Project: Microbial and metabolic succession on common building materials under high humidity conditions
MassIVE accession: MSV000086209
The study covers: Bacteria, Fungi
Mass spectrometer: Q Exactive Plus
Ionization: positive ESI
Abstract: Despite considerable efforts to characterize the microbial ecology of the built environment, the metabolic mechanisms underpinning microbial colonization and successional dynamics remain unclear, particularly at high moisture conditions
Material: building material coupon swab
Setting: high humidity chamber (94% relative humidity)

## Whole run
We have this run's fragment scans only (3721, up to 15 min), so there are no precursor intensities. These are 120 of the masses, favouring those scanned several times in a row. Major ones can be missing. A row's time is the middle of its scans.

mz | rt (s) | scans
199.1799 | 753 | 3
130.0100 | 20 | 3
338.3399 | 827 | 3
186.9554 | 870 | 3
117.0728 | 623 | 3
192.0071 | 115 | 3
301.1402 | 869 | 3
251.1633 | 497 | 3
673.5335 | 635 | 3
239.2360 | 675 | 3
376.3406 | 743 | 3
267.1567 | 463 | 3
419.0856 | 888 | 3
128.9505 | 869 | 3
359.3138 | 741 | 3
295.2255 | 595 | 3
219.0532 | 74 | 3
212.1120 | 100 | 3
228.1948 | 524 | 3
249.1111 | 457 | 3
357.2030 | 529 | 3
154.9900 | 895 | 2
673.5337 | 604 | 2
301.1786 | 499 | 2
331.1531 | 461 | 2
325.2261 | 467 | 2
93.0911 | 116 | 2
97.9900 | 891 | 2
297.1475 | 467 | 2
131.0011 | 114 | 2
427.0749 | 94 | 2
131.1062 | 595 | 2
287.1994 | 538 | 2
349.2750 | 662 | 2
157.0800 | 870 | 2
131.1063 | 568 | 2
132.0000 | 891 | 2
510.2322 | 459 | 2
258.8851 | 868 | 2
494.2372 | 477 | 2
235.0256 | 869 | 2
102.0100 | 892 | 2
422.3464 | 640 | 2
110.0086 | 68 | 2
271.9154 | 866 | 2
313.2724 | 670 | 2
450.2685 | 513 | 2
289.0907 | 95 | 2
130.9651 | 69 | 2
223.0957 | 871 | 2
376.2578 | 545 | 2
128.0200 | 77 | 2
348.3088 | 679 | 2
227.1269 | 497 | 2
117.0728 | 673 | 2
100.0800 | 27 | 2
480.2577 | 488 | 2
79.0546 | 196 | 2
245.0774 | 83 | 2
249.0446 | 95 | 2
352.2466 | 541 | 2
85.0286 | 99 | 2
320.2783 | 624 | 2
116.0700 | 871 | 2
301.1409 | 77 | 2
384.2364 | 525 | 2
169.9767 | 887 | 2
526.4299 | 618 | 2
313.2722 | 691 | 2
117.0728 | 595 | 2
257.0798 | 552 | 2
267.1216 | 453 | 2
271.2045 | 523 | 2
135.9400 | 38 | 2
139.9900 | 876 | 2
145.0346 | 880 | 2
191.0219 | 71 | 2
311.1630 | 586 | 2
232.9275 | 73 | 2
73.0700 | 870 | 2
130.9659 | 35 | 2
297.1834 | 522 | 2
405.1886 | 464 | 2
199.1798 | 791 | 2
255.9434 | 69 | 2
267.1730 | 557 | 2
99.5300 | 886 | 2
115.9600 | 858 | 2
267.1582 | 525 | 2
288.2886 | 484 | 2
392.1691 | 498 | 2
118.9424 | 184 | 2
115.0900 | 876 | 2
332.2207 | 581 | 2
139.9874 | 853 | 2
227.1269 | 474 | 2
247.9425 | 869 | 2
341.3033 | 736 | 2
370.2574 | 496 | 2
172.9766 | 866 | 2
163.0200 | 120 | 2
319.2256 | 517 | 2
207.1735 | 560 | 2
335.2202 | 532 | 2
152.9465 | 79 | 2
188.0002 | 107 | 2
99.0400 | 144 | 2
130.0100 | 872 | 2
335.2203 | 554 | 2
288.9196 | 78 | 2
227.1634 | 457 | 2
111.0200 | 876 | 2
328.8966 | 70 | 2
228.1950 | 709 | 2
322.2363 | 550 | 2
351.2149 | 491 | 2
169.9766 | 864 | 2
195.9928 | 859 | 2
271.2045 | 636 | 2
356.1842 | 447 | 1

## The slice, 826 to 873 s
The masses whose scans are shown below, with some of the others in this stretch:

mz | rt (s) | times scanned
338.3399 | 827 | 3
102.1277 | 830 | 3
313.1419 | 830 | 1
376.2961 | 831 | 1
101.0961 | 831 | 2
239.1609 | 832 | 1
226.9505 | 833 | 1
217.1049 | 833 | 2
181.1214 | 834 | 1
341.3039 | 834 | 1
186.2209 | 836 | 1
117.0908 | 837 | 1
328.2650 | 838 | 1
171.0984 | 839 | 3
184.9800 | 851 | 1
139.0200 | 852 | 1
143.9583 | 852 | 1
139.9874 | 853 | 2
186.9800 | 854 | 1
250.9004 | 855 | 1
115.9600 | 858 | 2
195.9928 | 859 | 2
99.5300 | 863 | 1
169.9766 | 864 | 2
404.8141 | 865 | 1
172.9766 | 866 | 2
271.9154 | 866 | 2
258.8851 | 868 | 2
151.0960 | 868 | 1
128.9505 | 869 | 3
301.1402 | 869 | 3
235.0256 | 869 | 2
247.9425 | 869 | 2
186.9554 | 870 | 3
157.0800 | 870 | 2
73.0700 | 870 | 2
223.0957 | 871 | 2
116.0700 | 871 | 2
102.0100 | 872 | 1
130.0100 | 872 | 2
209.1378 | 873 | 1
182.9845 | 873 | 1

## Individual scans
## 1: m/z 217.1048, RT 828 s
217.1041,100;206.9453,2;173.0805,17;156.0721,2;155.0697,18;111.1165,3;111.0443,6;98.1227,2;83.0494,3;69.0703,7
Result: Small ions: 111.1165 C8H15+. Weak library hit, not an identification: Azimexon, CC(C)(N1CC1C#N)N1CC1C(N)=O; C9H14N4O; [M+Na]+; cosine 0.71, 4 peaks.

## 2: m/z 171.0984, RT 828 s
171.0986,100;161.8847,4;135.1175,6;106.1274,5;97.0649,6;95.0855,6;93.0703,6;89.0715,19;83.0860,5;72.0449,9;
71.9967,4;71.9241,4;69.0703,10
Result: Small ions: 97.0649 C6H9O+.

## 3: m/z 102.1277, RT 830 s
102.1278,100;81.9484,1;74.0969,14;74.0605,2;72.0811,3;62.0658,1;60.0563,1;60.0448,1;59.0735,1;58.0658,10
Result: Likely formula C6H15N ([M+H]+, ion C6H16N+). Likely class: Organonitrogen compounds.
Chance of each structure for C6H15N [M+H]+:
- Triethylamine, CCN(CC)CC: 0.44
- none of these: 0.56
Peaks:
- 58.0658: C3H8N+
- 72.0811: C4H10N+
- 74.0969: C4H12N+
- 102.1278: C6H16N+ precursor

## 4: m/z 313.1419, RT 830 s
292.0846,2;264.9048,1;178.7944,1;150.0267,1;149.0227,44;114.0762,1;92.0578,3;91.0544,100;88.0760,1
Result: Benzyl butyl phthalate, CCCCOC(=O)c1ccccc1C(=O)OCc1ccccc1 or a close isomer (C19H20O4, [M+H]+). Likely class: Benzene and substituted derivatives.
Chance of each structure for C19H20O4 [M+H]+:
- Benzyl butyl phthalate, CCCCOC(=O)c1ccccc1C(=O)OCc1ccccc1: 0.48
- none of these: 0.52
Peaks:
- 91.0544: C7H7+
- 149.0227: C8H5O3+

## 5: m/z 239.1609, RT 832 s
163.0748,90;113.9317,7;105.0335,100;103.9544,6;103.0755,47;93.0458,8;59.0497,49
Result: Tentative composition C12H24NaO3+. The call may need more than this one scan.

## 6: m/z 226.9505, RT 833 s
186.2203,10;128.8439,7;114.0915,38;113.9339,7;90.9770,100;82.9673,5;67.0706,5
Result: Likely salt cluster ion.

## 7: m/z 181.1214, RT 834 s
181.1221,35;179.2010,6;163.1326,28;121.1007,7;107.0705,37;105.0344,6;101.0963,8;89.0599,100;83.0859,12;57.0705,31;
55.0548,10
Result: Likely formula C11H16O2 ([M+H]+, ion C11H17O2+).
Chance of each structure for C11H16O2 [M+H]+:
- 2-Phenylpropionaldehyde dimethyl acetal, COC(OC)C(C)c1ccccc1: 0.16
- none of these: 0.84
Peaks:
- 55.0548: C4H7+
- 57.0705: C4H9+
- 83.0859: C6H11+
- 101.0963: C6H13O+
- 121.1007: C9H13+
- 181.1221: C11H17O2+ precursor

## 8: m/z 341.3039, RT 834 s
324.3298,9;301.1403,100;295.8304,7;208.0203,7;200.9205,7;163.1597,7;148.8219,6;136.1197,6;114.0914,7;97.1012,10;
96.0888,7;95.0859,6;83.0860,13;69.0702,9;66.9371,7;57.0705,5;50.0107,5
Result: Tentative composition C21H41O3+. Some main peaks are unassigned, so the spectrum may be mixed.

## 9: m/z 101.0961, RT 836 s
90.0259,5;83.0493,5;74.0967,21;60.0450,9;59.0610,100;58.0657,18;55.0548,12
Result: Tentative composition C6H13O+. A better scan would help confirm this. Some main peaks are unassigned, so the spectrum may be mixed.

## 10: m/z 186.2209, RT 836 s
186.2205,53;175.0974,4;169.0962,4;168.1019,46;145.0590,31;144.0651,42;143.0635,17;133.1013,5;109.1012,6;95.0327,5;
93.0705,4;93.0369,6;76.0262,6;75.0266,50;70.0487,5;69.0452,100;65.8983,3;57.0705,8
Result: Ion formula C12H28N+; adduct and structure open. A better scan would help confirm this. Some main peaks are unassigned, so the spectrum may be mixed.

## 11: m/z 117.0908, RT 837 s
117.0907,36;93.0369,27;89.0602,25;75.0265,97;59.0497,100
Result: Ion formula C6H13O2+; adduct and structure open. May be an in-source fragment.
Peaks:
- 59.0497: C3H7O+
- 89.0602: C4H9O2+
- 117.0907: C6H13O2+ precursor

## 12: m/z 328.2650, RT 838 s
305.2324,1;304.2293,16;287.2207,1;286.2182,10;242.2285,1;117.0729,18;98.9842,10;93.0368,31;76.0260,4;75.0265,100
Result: Losses from the precursor: C3H6 to 286.2182. Formula candidates: C19H38NOS+, score 0.38.

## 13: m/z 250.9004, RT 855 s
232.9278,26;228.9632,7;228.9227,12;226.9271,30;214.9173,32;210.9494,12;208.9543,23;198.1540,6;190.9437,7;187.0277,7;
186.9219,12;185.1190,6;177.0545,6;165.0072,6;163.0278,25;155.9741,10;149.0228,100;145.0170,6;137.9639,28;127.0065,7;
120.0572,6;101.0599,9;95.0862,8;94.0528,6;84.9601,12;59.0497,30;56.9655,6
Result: Unknown.

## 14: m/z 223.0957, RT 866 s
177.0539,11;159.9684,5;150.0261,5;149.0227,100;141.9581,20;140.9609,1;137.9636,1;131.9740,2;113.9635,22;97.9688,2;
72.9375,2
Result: Diethyl phthalate, CCOC(=O)c1ccccc1C(=O)OCC; C12H14O4, [M+H]+. No standard was run. Likely class: Benzene and substituted derivatives.
Chance of each structure for C12H14O4 [M+H]+:
- Diethyl phthalate, CCOC(=O)c1ccccc1C(=O)OCC: 0.95
- none of these: 0.05
Peaks:
- 149.0227: C8H5O3+
- 177.0539: C10H9O3+

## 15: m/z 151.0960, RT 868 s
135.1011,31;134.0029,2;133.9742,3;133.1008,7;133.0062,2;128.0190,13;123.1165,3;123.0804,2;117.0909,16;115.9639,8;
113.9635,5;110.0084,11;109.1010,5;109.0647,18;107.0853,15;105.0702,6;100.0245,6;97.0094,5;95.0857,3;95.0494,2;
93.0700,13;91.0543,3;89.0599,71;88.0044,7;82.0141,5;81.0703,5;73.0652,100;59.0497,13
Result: Likely formula C6H14O4 ([M+H]+, ion C6H15O4+). Likely class: Organooxygen compounds.
Chance of each structure for C6H14O4 [M+H]+:
- Triethylene glycol, OCCOCCOCCO: 0.20
- 1-ethoxy-2-(2-hydroperoxyethoxy)ethane, CCOCCOCCOO: 0.13
- none of these: 0.67
Peaks:
- 59.0497: C3H7O+
- 73.0652: C4H9O+
- 89.0599: C4H9O2+

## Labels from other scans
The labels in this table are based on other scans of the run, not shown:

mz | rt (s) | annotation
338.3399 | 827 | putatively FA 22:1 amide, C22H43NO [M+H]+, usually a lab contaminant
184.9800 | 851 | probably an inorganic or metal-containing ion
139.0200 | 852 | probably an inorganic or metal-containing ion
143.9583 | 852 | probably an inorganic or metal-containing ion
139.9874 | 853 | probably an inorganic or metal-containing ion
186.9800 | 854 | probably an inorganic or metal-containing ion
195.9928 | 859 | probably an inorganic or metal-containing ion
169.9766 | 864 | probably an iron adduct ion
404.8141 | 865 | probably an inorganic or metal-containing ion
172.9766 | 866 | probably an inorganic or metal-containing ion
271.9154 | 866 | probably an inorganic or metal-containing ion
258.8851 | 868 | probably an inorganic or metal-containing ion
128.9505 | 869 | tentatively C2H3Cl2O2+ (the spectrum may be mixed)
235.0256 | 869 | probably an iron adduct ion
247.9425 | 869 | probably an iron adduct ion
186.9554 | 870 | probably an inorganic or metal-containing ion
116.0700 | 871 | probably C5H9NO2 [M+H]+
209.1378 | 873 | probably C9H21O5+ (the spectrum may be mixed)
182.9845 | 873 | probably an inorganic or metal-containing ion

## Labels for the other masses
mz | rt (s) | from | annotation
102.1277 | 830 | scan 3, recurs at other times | probably C6H15N [M+H]+ (perhaps background, or a peak's tail)
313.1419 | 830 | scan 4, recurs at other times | Benzyl butyl phthalate or an isomer, C19H20O4 [M+H]+, usually a lab contaminant (perhaps background, or a peak's tail)
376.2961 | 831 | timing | probably [M+K]+ of the molecule that gives 338.3399 (putatively FA 22:1 amide), usually a lab contaminant
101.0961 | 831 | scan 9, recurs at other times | tentatively C6H13O+ (the spectrum may be mixed) (perhaps background, or a peak's tail)
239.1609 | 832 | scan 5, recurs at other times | tentatively C12H24NaO3+ (perhaps background, or a peak's tail)
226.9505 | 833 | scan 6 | probably a salt cluster ion
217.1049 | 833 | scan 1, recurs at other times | unknown (perhaps background, or a peak's tail)
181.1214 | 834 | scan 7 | probably C11H16O2 [M+H]+
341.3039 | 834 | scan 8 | tentatively C21H41O3+ (the spectrum may be mixed)
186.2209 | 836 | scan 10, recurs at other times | probably C12H28N+ (the spectrum may be mixed) (perhaps background, or a peak's tail)
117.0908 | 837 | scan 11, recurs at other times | C6H13O2+ (perhaps background, or a peak's tail)
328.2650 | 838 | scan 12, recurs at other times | unknown (perhaps background, or a peak's tail)
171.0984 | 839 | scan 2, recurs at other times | unknown (perhaps background, or a peak's tail)
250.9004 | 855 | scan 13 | unknown
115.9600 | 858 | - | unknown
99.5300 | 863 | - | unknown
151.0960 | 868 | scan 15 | probably C6H14O4 [M+H]+
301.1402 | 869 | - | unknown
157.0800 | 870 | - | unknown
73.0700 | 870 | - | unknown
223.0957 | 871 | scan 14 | Diethyl phthalate, C12H14O4 [M+H]+, usually a lab contaminant
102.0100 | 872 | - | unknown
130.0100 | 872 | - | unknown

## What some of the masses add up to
- At 827 s, 2 masses probably come from one molecule, putatively FA 22:1 amide (C22H43NO), usually a lab contaminant: 338.3399 [M+H]+ and 376.2961 [M+K]+.